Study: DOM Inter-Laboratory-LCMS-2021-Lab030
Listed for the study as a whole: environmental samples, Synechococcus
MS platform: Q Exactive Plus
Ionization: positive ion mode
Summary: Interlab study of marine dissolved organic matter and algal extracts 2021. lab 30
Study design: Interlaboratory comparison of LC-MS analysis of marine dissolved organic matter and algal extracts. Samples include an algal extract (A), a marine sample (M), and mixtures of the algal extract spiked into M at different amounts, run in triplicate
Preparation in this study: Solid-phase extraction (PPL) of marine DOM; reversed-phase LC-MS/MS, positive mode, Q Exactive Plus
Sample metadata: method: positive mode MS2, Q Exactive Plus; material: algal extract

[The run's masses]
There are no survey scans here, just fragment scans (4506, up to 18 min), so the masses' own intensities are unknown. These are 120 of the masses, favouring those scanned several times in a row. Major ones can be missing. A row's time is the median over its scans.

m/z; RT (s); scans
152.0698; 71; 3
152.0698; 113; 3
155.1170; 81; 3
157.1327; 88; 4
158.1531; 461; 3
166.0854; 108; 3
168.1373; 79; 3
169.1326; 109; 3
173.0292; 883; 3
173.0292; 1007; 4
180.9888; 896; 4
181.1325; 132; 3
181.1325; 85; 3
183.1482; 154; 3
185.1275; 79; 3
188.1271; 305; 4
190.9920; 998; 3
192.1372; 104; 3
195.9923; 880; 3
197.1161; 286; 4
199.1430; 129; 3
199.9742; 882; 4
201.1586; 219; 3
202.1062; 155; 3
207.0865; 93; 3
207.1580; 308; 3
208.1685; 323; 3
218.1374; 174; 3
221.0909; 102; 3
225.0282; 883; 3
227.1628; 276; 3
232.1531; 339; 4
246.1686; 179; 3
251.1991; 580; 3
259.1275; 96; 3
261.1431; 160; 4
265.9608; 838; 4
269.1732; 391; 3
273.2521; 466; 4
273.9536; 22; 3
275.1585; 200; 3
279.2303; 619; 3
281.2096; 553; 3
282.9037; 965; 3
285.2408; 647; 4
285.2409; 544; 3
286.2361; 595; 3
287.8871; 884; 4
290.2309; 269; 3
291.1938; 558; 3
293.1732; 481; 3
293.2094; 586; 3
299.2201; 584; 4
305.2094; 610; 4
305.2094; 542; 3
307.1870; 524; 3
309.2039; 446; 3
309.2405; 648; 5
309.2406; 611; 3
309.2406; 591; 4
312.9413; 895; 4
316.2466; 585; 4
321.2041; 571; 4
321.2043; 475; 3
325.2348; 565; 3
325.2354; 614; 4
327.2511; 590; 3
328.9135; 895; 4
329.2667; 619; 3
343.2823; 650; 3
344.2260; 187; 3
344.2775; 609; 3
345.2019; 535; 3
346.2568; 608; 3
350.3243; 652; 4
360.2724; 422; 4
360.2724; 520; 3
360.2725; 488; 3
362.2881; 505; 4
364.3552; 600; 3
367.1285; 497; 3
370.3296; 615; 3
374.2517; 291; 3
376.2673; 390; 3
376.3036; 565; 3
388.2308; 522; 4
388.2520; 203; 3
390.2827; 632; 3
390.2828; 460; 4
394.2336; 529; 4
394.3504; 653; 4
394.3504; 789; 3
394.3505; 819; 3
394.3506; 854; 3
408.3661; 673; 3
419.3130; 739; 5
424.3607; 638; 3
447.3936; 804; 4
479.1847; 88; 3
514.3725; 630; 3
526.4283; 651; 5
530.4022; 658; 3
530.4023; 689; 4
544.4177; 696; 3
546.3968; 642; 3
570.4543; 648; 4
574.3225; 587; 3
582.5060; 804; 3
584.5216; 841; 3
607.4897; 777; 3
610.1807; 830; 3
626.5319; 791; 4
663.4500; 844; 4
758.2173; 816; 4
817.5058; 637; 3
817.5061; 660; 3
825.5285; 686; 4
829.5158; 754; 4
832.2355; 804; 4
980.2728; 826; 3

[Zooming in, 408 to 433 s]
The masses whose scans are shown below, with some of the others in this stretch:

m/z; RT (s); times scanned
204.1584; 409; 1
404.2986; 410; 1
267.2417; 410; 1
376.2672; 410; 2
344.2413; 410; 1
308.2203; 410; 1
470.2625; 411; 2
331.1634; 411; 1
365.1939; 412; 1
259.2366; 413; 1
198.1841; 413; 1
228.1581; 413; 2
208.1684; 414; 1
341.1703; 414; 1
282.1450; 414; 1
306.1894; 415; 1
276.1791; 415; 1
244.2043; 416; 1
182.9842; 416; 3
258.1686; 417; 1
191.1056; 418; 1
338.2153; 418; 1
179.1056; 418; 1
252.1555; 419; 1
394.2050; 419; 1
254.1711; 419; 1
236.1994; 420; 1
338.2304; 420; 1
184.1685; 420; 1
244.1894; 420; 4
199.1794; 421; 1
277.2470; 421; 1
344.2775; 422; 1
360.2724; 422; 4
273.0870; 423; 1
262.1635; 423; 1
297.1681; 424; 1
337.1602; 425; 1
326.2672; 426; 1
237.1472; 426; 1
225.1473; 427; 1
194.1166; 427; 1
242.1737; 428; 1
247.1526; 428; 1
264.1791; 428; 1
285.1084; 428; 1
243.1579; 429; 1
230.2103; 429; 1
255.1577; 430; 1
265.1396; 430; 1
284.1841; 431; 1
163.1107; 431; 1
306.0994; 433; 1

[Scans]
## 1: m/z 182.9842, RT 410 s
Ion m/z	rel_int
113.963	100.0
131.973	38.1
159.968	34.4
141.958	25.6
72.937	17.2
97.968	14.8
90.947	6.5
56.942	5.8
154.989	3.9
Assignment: Likely inorganic or metal-containing ion. Estimated probability 0.80.

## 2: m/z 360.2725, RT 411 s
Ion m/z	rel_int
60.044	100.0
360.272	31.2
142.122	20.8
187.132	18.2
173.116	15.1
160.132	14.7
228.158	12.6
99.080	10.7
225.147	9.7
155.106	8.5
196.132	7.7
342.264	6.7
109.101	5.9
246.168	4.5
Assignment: C19H38NO5+; most likely C19H37NO5 as [M+H]+. No structure assigned. Estimated probability 0.85.
Annotated peaks: 60.044 C2H6NO+ | 99.080 C6H11O+ | 109.101 C8H13+ | 142.122 C8H16NO+ | 155.106 C9H15O2+ | 160.132 C8H18NO2+ | 173.116 C9H17O3+ | 187.132 C10H19O3+ | 196.132 C11H18NO2+ | 228.158 C12H22NO3+ | 246.168 C12H24NO4+ | 360.272 C19H38NO5+ precursor

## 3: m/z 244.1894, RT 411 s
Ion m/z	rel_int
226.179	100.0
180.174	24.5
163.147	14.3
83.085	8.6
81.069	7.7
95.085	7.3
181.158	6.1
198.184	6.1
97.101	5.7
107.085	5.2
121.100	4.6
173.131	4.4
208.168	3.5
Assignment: C13H26NO3+; most likely C13H25NO3 as [M+H]+. No structure assigned. Estimated probability 0.99.
Annotated peaks: 81.069 C6H9+ | 83.085 C6H11+ | 95.085 C7H11+ | 97.101 C7H13+ | 107.085 C8H11+ | 121.100 C9H13+ | 163.147 C12H19+ | 173.131 C13H17+ | 180.174 C12H22N+ (loss of CH2O2 + H2O) | 181.158 C12H21O+ (loss of CH5NO2) | 198.184 C12H24NO+ (loss of CH2O2) | 226.179 C13H24NO2+ (loss of H2O)
Chance of each structure for C13H25NO3 [M+H]+: 13-amino-13-oxotridecanoic acid, NC(=O)CCCCCCCCCCCC(=O)O (in silico): 0.21 | not listed: 0.79

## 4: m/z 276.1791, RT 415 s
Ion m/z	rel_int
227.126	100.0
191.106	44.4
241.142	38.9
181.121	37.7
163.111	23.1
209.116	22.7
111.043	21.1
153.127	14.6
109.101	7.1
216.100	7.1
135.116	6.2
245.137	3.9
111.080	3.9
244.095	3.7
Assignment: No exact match. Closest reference: 4-Oxododecanedioic acid, O=C(O)CCCCCCCC(=O)CCC(=O)O ([M+NH4]+ 262.1649), shifted by +14.0157 (+CH2). Formula C13H22O5, [M+NH4]+. Treat the relationship as a lead only.
Annotated peaks: 109.101 C8H13+ | 111.043 C6H7O2+ | 111.080 C7H11O+ | 135.116 C10H15+ | 153.127 C10H17O+ | 163.111 C11H15O+ | 181.121 C11H17O2+ | 191.106 C12H15O2+ | 209.116 C12H17O3+ | 227.126 C12H19O4+ | 241.142 C13H21O4+ (loss of H2O + NH3)

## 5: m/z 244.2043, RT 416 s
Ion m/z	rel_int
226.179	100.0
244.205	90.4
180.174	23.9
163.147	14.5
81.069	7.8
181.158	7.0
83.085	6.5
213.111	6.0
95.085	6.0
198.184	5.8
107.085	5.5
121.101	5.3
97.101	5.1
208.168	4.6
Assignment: By mass alone: 163.147 C12H19+, 121.101 C9H13+, 107.085 C8H11+, 97.101 C7H13+, 95.085 C7H11+, 83.085 C6H11+, 81.069 C6H9+.

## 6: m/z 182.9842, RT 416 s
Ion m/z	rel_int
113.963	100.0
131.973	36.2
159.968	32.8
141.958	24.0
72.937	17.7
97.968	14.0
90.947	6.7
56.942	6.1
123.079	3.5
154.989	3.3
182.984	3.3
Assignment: Likely inorganic or metal-containing ion. Estimated probability 0.80.

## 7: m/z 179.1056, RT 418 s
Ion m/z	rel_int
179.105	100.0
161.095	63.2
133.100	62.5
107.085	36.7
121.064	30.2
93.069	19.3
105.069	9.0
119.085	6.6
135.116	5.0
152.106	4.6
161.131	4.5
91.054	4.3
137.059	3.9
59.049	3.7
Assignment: Ion formula C11H15O2+; adduct and structure open. Estimated probability 1.00.
Annotated peaks: 59.049 C3H7O+ | 91.054 C7H7+ (loss of C4H8O2) | 93.069 C7H9+ (loss of C4H6O2) | 105.069 C8H9+ (loss of C3H6O2) | 107.085 C8H11+ (loss of C3H4O2) | 119.085 C9H11+ (loss of C2H4O2) | 121.064 C8H9O+ (loss of C3H6O) | 133.100 C10H13+ (loss of CH2O2) | 135.116 C10H15+ (loss of CO2) | 137.059 C8H9O2+ (loss of C3H6) | 161.095 C11H13O+ (loss of H2O) | 179.105 C11H15O2+ precursor

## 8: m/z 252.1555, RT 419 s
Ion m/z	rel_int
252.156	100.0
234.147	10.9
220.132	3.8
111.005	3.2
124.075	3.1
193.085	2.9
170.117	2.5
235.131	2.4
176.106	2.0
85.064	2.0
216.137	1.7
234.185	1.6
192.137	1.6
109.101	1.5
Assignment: Ion formula probably C12H23NNaO3+.

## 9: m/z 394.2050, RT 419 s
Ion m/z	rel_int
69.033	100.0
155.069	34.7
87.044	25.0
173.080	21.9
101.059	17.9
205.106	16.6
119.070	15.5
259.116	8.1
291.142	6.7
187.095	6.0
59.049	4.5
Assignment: C17H32NO9+; most likely C17H28O9 as [M+NH4]+. No structure assigned. Estimated probability 0.97. Class: Carboxylic acids and derivatives.
Annotated peaks: 59.049 C3H7O+ | 69.033 C4H5O+ | 87.044 C4H7O2+ | 101.059 C5H9O2+ | 119.070 C5H11O3+ | 155.069 C8H11O3+ | 173.080 C8H13O4+ | 187.095 C9H15O4+ | 205.106 C9H17O5+ | 259.116 C12H19O6+ | 291.142 C13H23O7+
Chance of each structure for C17H28O9 [M+NH4]+: COC(=O)CC(C)OC(=O)CC(C)OC(=O)CC(C)OC(=O)CC(C)O (in silico): 0.18 | not listed: 0.82

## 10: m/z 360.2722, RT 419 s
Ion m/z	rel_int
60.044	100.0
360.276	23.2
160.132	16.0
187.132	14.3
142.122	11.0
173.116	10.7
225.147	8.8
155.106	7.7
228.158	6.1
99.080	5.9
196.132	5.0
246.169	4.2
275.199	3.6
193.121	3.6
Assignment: C19H38NO5+; most likely C19H37NO5 as [M+H]+. No structure assigned. Estimated probability 0.86.
Annotated peaks: 60.044 C2H6NO+ | 99.080 C6H11O+ | 142.122 C8H16NO+ | 155.106 C9H15O2+ | 160.132 C8H18NO2+ | 173.116 C9H17O3+ | 187.132 C10H19O3+ | 196.132 C11H18NO2+ | 228.158 C12H22NO3+ | 246.169 C12H24NO4+ | 360.276 C19H38NO5+ precursor

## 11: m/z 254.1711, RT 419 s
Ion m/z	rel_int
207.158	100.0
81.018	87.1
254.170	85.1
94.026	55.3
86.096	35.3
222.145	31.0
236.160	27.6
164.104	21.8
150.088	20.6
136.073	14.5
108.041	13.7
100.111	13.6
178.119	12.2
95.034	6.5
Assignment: Ion formula probably C12H25NNaO3+. Estimated probability 0.51.
Annotated peaks: 86.096 C5H12N+ | 94.026 C3H5NNaO+ | 100.111 C6H14N+ | 108.041 C4H7NNaO+ | 136.073 C6H11NNaO+ | 150.088 C7H13NNaO+ | 164.104 C8H15NNaO+ (loss of C4H10O2) | 178.119 C9H17NNaO+ (loss of C3H8O2) | 222.145 C11H21NNaO2+ (loss of CH4O) | 236.160 C12H23NNaO2+ (loss of H2O) | 254.170 C12H25NNaO3+ precursor

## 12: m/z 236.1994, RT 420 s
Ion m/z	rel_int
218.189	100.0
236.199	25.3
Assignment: C15H26NO+; most likely C15H25NO as [M+H]+. No structure assigned. Estimated probability 0.90.
Annotated peaks: 218.189 C15H24N+ (loss of H2O) | 236.199 C15H26NO+ precursor

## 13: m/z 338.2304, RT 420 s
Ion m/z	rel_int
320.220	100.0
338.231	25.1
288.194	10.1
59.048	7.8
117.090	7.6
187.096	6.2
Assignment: C19H32NO4+; most likely C19H31NO4 as [M+H]+. No structure assigned. Estimated probability 0.73.
Annotated peaks: 59.048 C3H7O+ | 117.090 C6H13O2+ | 187.096 C9H15O4+ | 288.194 C18H26NO2+ | 320.220 C19H30NO3+ (loss of H2O) | 338.231 C19H32NO4+ precursor

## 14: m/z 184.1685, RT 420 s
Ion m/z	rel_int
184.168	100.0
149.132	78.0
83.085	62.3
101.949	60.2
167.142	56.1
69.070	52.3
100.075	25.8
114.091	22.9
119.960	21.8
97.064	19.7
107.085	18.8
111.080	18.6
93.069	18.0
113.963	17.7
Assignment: Ion formula C11H22NO+; adduct and structure open. Estimated probability 0.99.
Annotated peaks: 69.070 C5H9+ | 83.085 C6H11+ | 93.069 C7H9+ | 97.064 C6H9O+ (loss of C5H13N) | 100.075 C5H10NO+ (loss of C6H12) | 107.085 C8H11+ | 111.080 C7H11O+ (loss of C4H11N) | 114.091 C6H12NO+ (loss of C5H10) | 149.132 C11H17+ (loss of H2O + NH3) | 167.142 C11H19O+ (loss of NH3) | 184.168 C11H22NO+ precursor
Chance of each structure for C11H23NO2 [M+H-H2O]+: 3-hydroxyundecanamide, CCCCCCCCC(O)CC(N)=O: 0.23 | not listed: 0.77

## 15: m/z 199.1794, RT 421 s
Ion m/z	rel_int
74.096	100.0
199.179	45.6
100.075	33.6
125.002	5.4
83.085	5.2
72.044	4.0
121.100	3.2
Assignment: C11H23N2O+; most likely C11H22N2O as [M+H]+. No structure assigned. Estimated probability 0.96.
Annotated peaks: 72.044 C3H6NO+ | 74.096 C4H12N+ | 83.085 C6H11+ | 100.075 C5H10NO+ (loss of C6H13N) | 199.179 C11H23N2O+ precursor
Chance of each structure for C11H22N2O [M+H]+: 3-cyclohexyl-1,1-diethylurea, CCN(CC)C(=O)NC1CCCCC1: 0.45 | not listed: 0.55

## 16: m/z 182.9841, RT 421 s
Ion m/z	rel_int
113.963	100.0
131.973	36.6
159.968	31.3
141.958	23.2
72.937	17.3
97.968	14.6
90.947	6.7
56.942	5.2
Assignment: Likely inorganic or metal-containing ion. Estimated probability 0.80.

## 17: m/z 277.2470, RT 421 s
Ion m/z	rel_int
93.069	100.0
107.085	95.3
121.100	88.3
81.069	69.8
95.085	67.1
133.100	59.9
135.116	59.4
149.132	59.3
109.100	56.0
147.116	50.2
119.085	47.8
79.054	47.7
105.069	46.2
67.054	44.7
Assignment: By mass alone: 67.054 C5H7+. Candidate ion formulas, none certain: C14H33N2O3+, score 0.42.

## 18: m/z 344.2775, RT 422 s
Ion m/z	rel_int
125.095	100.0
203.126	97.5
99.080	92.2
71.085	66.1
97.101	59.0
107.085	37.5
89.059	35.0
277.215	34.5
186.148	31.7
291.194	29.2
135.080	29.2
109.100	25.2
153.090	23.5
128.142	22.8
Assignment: Ion formula C19H38NO4+; adduct and structure open. Estimated probability 0.96.
Annotated peaks: 71.085 C5H11+ | 97.101 C7H13+ | 99.080 C6H11O+ | 107.085 C8H11+ | 109.100 C8H13+ | 125.095 C8H13O+ | 135.080 C9H11O+ | 153.090 C9H13O2+ | 186.148 C10H20NO2+ | 203.126 C10H19O4+ | 277.215 C18H29O2+

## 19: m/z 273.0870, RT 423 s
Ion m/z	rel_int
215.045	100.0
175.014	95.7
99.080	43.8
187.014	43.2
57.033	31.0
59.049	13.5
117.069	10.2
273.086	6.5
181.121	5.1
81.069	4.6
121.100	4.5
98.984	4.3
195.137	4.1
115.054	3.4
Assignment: Ion formula probably C14H18KO3+. This ion alone may not settle the call. Estimated probability 0.53.
Annotated peaks: 57.033 C3H5O+ | 59.049 C3H7O+ | 81.069 C6H9+ | 98.984 C2H4KO2+ | 99.080 C6H11O+ | 117.069 C9H9+ | 121.100 C9H13+ | 175.014 C8H8KO2+ (loss of C6H10O) | 181.121 C11H17O2+ (loss of C3HKO) | 187.014 C9H8KO2+ (loss of C5H10O) | 215.045 C11H12KO2+ (loss of C3H6O) | 273.086 C14H18KO3+ precursor

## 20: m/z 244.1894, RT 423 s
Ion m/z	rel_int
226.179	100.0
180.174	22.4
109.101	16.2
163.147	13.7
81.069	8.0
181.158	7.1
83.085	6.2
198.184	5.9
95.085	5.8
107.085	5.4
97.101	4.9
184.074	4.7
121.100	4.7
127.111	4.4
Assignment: C13H26NO3+; most likely C13H25NO3 as [M+H]+. No structure assigned. Estimated probability 0.98. Class: Fatty Acyls.
Annotated peaks: 81.069 C6H9+ | 83.085 C6H11+ | 95.085 C7H11+ | 97.101 C7H13+ | 107.085 C8H11+ | 109.101 C8H13+ | 121.100 C9H13+ | 127.111 C8H15O+ | 163.147 C12H19+ | 180.174 C12H22N+ (loss of CH2O2 + H2O) | 181.158 C12H21O+ (loss of CH5NO2) | 198.184 C12H24NO+ (loss of CH2O2) | 226.179 C13H24NO2+ (loss of H2O)
Chance of each structure for C13H25NO3 [M+H]+: 13-amino-13-oxotridecanoic acid, NC(=O)CCCCCCCCCCCC(=O)O (in silico): 0.21 | not listed: 0.79

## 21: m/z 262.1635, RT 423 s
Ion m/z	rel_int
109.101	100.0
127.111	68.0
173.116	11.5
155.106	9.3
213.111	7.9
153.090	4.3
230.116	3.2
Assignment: Ion formula C12H24NO5+; adduct and structure open. Estimated probability 1.00.
Annotated peaks: 109.101 C8H13+ | 127.111 C8H15O+ | 153.090 C9H13O2+ | 155.106 C9H15O2+ | 173.116 C9H17O3+ (loss of C3H7NO2) | 213.111 C11H17O4+

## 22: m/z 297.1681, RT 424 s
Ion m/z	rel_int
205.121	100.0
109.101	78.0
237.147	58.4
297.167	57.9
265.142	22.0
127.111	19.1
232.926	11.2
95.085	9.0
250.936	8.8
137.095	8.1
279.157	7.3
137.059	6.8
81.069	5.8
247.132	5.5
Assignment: Ion formula C16H25O5+; adduct and structure open. Estimated probability 0.99.
Annotated peaks: 81.069 C6H9+ | 95.085 C7H11+ | 109.101 C8H13+ | 127.111 C8H15O+ | 137.059 C8H9O2+ | 137.095 C9H13O+ | 205.121 C13H17O2+ (loss of C3H8O3) | 237.147 C14H21O3+ (loss of C2H4O2) | 247.132 C15H19O3+ | 265.142 C15H21O4+ (loss of CH4O) | 279.157 C16H23O4+ (loss of H2O) | 297.167 C16H25O5+ precursor

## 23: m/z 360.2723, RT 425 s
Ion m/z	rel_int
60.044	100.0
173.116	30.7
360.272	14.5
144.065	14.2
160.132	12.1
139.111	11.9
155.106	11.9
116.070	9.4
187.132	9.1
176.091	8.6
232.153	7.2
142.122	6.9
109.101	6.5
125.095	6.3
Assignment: C19H38NO5+; most likely C19H37NO5 as [M+H]+. No structure assigned. Estimated probability 0.83.
Annotated peaks: 60.044 C2H6NO+ | 109.101 C8H13+ | 116.070 C5H10NO2+ | 125.095 C8H13O+ | 139.111 C9H15O+ | 142.122 C8H16NO+ | 144.065 C6H10NO3+ | 155.106 C9H15O2+ | 160.132 C8H18NO2+ | 173.116 C9H17O3+ | 176.091 C7H14NO4+ | 187.132 C10H19O3+ | 232.153 C11H22NO4+ | 360.272 C19H38NO5+ precursor

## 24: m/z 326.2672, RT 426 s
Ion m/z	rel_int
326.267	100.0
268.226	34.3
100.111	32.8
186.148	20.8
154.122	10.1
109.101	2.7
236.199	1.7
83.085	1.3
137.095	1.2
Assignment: Ion formula C19H36NO3+; adduct and structure open. Estimated probability 0.99.
Annotated peaks: 100.111 C6H14N+ | 109.101 C8H13+ | 154.122 C9H16NO+ | 186.148 C10H20NO2+ | 236.199 C15H26NO+ (loss of C4H10O2) | 268.226 C16H30NO2+ (loss of C3H6O) | 326.267 C19H36NO3+ precursor

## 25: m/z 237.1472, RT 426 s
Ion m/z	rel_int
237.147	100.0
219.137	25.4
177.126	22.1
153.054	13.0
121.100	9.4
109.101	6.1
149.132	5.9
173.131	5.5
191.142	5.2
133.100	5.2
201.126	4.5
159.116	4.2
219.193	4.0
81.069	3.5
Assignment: Ion formula C14H21O3+; adduct and structure open. Estimated probability 1.00.
Annotated peaks: 81.069 C6H9+ | 109.101 C8H13+ | 121.100 C9H13+ | 133.100 C10H13+ | 149.132 C11H17+ (loss of C3H4O3) | 153.054 C8H9O3+ (loss of C6H12) | 159.116 C12H15+ (loss of C2H6O3) | 173.131 C13H17+ (loss of CH2O2 + H2O) | 177.126 C12H17O+ (loss of C2H4O2) | 191.142 C13H19O+ (loss of CH2O2) | 201.126 C14H17O+ (loss of 2 H2O) | 219.137 C14H19O2+ (loss of H2O) | 237.147 C14H21O3+ precursor

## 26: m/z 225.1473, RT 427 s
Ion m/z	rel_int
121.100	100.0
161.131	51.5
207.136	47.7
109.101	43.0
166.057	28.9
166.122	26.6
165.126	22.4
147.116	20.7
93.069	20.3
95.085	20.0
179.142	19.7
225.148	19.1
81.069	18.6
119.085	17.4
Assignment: Ion formula C13H21O3+; adduct and structure open. Estimated probability 1.00.
Annotated peaks: 81.069 C6H9+ | 93.069 C7H9+ | 95.085 C7H11+ | 109.101 C8H13+ | 119.085 C9H11+ | 121.100 C9H13+ | 147.116 C11H15+ (loss of C2H6O3) | 161.131 C12H17+ (loss of CH2O2 + H2O) | 165.126 C11H17O+ (loss of C2H4O2) | 179.142 C12H19O+ (loss of CH2O2) | 207.136 C13H19O2+ (loss of H2O) | 225.148 C13H21O3+ precursor

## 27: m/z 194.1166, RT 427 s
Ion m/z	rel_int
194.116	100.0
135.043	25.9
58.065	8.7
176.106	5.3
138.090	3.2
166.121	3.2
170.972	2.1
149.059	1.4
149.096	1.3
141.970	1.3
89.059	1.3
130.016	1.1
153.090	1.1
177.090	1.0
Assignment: Ion formula C11H16NO2+; adduct and structure open. Estimated probability 0.96.
Annotated peaks: 58.065 C3H8N+ | 135.043 C8H7O2+ (loss of C3H9N) | 138.090 C8H12NO+ (loss of C3H4O) | 149.059 C9H9O2+ (loss of C2H7N) | 149.096 C10H13O+ (loss of CH3NO) | 153.090 C9H13O2+ (loss of C2H3N) | 166.121 C10H16NO+ (loss of CO) | 176.106 C11H14NO+ (loss of H2O) | 177.090 C11H13O2+ (loss of NH3) | 194.116 C11H16NO2+ precursor

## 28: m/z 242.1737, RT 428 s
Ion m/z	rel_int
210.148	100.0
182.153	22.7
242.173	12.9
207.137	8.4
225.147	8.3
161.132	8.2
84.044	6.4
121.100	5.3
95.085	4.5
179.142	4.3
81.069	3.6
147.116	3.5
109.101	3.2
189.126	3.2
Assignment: Ion formula C13H24NO3+; adduct and structure open. This ion alone may not settle the call. Estimated probability 0.97.
Annotated peaks: 95.085 C7H11+ | 121.100 C9H13+ | 161.132 C12H17+ | 179.142 C12H19O+ (loss of CH5NO2) | 182.153 C11H20NO+ (loss of C2H4O2) | 207.137 C13H19O2+ (loss of H2O + NH3) | 210.148 C12H20NO2+ (loss of CH4O) | 225.147 C13H21O3+ (loss of NH3) | 242.173 C13H24NO3+ precursor

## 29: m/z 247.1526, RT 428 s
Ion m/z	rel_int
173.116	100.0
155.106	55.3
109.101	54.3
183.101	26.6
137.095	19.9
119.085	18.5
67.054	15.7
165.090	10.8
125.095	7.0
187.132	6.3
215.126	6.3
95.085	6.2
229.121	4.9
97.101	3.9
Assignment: Tentatively dimethyl 2-hydroxydecanedioate, COC(=O)CCCCCCCC(O)C(=O)OC or a related isomer (C12H22O5, [M+H]+). Estimated probability 0.51.
Annotated peaks: 67.054 C5H7+ | 95.085 C7H11+ | 109.101 C8H13+ | 119.085 C9H11+ | 125.095 C8H13O+ | 137.095 C9H13O+ | 155.106 C9H15O2+ (loss of C3H8O3) | 165.090 C10H13O2+ | 173.116 C9H17O3+ (loss of C3H6O2) | 183.101 C10H15O3+ | 187.132 C10H19O3+ (loss of C2H4O2) | 215.126 C11H19O4+ (loss of CH4O)
Chance of each structure for C12H22O5 [M+H]+: dimethyl 2-hydroxydecanedioate, COC(=O)CCCCCCCC(O)C(=O)OC: 0.35 | not listed: 0.65

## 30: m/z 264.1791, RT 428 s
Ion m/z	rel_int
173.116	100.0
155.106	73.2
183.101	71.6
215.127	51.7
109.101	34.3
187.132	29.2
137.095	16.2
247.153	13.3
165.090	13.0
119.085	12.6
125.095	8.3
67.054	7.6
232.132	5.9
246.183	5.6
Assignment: Comes out with scan 29, and the two masses fit one molecule, C12H22O5, as [M+H]+ there and [M+NH4]+ here. That would make the ion C12H26NO5+.
Annotated peaks: 67.054 C5H7+ | 109.101 C8H13+ | 119.085 C9H11+ | 125.095 C8H13O+ | 137.095 C9H13O+ | 155.106 C9H15O2+ | 165.090 C10H13O2+ | 173.116 C9H17O3+ (loss of C3H9NO2) | 183.101 C10H15O3+ | 187.132 C10H19O3+ (loss of C2H7NO2) | 215.127 C11H19O4+ | 247.153 C12H23O5+ (loss of NH3)
Chance of each structure for C12H22O5 [M+NH4]+: dimethyl 2-hydroxydecanedioate, COC(=O)CCCCCCCC(O)C(=O)OC: 0.45 | dimethyl 2-methoxynonanedioate, COC(=O)CCCCCCC(OC)C(=O)OC: 0.04 | not listed: 0.51

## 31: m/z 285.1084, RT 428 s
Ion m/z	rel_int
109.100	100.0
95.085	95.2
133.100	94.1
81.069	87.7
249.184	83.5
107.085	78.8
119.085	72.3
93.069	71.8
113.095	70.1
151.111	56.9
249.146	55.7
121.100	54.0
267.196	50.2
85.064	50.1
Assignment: Elutes with scan 29, and the two masses fit one molecule, C12H22O5, as [M+H]+ there and [M+K]+ here. Tentatively dimethyl 2-hydroxydecanedioate, COC(=O)CCCCCCCC(O)C(=O)OC or a related isomer (C12H22O5, [M+K]+). This ion alone may not settle the call. Estimated probability 0.51.
Annotated peaks: 81.069 C6H9+ | 85.064 C5H9O+ | 93.069 C7H9+ | 95.085 C7H11+ | 107.085 C8H11+ | 109.100 C8H13+ | 113.095 C7H13O+ | 119.085 C9H11+ | 121.100 C9H13+ | 133.100 C10H13+ | 151.111 C10H15O+

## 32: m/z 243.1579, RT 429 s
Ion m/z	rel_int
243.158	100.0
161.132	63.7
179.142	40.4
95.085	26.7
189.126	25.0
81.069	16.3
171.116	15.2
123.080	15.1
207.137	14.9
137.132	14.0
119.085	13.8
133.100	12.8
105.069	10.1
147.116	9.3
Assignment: C13H23O4+; most likely C13H22O4 as [M+H]+. No structure assigned. Estimated probability 0.97. Class: Fatty Acyls.
Annotated peaks: 81.069 C6H9+ | 95.085 C7H11+ | 105.069 C8H9+ | 119.085 C9H11+ | 123.080 C8H11O+ | 133.100 C10H13+ | 137.132 C10H17+ | 147.116 C11H15+ | 161.132 C12H17+ | 171.116 C13H15+ | 179.142 C12H19O+ (loss of CH2O2 + H2O) | 189.126 C13H17O+ (loss of 3 H2O) | 207.137 C13H19O2+ (loss of 2 H2O) | 243.158 C13H23O4+ precursor

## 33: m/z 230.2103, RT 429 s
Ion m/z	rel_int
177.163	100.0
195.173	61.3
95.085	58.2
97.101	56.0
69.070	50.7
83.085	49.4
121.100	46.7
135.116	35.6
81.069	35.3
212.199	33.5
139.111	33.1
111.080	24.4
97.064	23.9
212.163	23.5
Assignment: Ion formula C13H28NO2+; adduct and structure open. Estimated probability 0.99.
Annotated peaks: 69.070 C5H9+ | 81.069 C6H9+ | 83.085 C6H11+ | 95.085 C7H11+ | 97.064 C6H9O+ | 97.101 C7H13+ | 111.080 C7H11O+ | 121.100 C9H13+ | 135.116 C10H15+ | 177.163 C13H21+ (loss of 2 H2O + NH3) | 195.173 C13H23O+ (loss of H2O + NH3) | 212.199 C13H26NO+ (loss of H2O)

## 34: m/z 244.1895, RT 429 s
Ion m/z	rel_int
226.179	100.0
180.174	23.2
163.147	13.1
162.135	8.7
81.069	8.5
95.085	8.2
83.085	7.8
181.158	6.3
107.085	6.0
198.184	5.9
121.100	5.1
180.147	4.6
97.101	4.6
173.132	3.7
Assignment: C13H26NO3+; most likely C13H25NO3 as [M+H]+. No structure assigned. Estimated probability 0.97. Class: Fatty Acyls.
Annotated peaks: 81.069 C6H9+ | 83.085 C6H11+ | 95.085 C7H11+ | 97.101 C7H13+ | 107.085 C8H11+ | 121.100 C9H13+ | 163.147 C12H19+ | 180.174 C12H22N+ (loss of CH2O2 + H2O) | 181.158 C12H21O+ (loss of CH5NO2) | 198.184 C12H24NO+ (loss of CH2O2) | 226.179 C13H24NO2+ (loss of H2O)
Chance of each structure for C13H25NO3 [M+H]+: 13-amino-13-oxotridecanoic acid, NC(=O)CCCCCCCCCCCC(=O)O (in silico): 0.21 | not listed: 0.79

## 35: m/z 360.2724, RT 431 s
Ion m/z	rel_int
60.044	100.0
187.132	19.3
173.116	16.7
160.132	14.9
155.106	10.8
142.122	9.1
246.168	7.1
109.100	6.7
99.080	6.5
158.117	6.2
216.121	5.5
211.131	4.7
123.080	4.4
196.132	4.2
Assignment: C19H38NO5+; most likely C19H37NO5 as [M+H]+. No structure assigned. Estimated probability 0.84.
Annotated peaks: 60.044 C2H6NO+ | 99.080 C6H11O+ | 109.100 C8H13+ | 123.080 C8H11O+ | 142.122 C8H16NO+ | 155.106 C9H15O2+ | 158.117 C8H16NO2+ | 160.132 C8H18NO2+ | 173.116 C9H17O3+ | 187.132 C10H19O3+ | 196.132 C11H18NO2+ | 216.121 C10H18NO4+ | 246.168 C12H24NO4+

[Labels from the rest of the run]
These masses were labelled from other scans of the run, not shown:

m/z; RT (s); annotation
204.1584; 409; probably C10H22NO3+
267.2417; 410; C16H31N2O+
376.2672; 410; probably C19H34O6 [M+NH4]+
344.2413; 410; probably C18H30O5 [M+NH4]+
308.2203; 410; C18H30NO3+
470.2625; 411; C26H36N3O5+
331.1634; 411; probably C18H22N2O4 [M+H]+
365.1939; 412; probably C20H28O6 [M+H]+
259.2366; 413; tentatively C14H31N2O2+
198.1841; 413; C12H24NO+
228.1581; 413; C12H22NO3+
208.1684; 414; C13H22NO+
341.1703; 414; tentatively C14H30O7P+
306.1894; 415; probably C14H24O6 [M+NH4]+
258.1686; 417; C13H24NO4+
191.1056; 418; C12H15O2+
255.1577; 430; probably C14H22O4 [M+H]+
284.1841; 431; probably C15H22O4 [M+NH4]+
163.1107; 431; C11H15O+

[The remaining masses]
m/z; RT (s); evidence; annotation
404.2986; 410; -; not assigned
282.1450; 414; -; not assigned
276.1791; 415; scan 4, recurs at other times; probably C13H22O5 [M+NH4]+ (perhaps background, or a peak's tail)
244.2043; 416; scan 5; not assigned
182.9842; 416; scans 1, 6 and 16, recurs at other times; probably an inorganic or metal-containing ion (perhaps background, or a peak's tail)
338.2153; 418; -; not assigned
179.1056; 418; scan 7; C11H15O2+
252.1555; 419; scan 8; tentatively C12H23NNaO3+
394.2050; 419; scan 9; probably C17H28O9 [M+NH4]+
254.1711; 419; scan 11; tentatively C12H25NNaO3+
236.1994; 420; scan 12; probably C15H25NO [M+H]+
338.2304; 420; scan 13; probably C19H31NO4 [M+H]+
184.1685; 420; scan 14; C11H22NO+
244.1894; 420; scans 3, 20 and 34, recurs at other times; probably C13H25NO3 [M+H]+ (perhaps background, or a peak's tail)
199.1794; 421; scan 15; probably C11H22N2O [M+H]+
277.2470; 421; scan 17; not assigned
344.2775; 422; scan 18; C19H38NO4+
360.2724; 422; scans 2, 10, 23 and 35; probably C19H37NO5 [M+H]+
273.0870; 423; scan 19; tentatively C14H18KO3+
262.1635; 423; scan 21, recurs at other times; C12H24NO5+ (perhaps background, or a peak's tail)
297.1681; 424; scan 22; C16H25O5+
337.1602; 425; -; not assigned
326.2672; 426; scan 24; C19H36NO3+
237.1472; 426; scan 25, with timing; probably [M+H-H2O]+ of the molecule that gives 255.1577 (C14H22O4)
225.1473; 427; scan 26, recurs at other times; C13H21O3+ (perhaps background, or a peak's tail)
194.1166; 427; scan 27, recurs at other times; C11H16NO2+ (perhaps background, or a peak's tail)
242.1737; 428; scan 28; probably C13H24NO3+
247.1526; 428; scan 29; tentatively dimethyl 2-hydroxydecanedioate or an isomer, C12H22O5 [M+H]+
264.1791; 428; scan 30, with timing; probably [M+NH4]+ of the molecule that gives 247.1526 (tentatively dimethyl 2-hydroxydecanedioate or an isomer)
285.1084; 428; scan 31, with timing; probably [M+K]+ of the molecule that gives 247.1526 (tentatively dimethyl 2-hydroxydecanedioate or an isomer)
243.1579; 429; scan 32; probably C13H22O4 [M+H]+
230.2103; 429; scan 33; C13H28NO2+
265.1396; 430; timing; probably [M+Na]+ of the molecule that gives 243.1579 (C13H22O4)
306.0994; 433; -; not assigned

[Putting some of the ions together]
- At 428 s, 3 masses probably come from one molecule, tentatively dimethyl 2-hydroxydecanedioate or an isomer (C12H22O5): 247.1526 [M+H]+, 264.1791 [M+NH4]+ and 285.1084 [M+K]+.
- At 429 s, 2 masses probably come from one molecule, C13H22O4: 243.1579 [M+H]+ and 265.1396 [M+Na]+.
- At 430 s, 2 masses probably come from one molecule, C14H22O4: 255.1577 [M+H]+ and 237.1472 [M+H-H2O]+.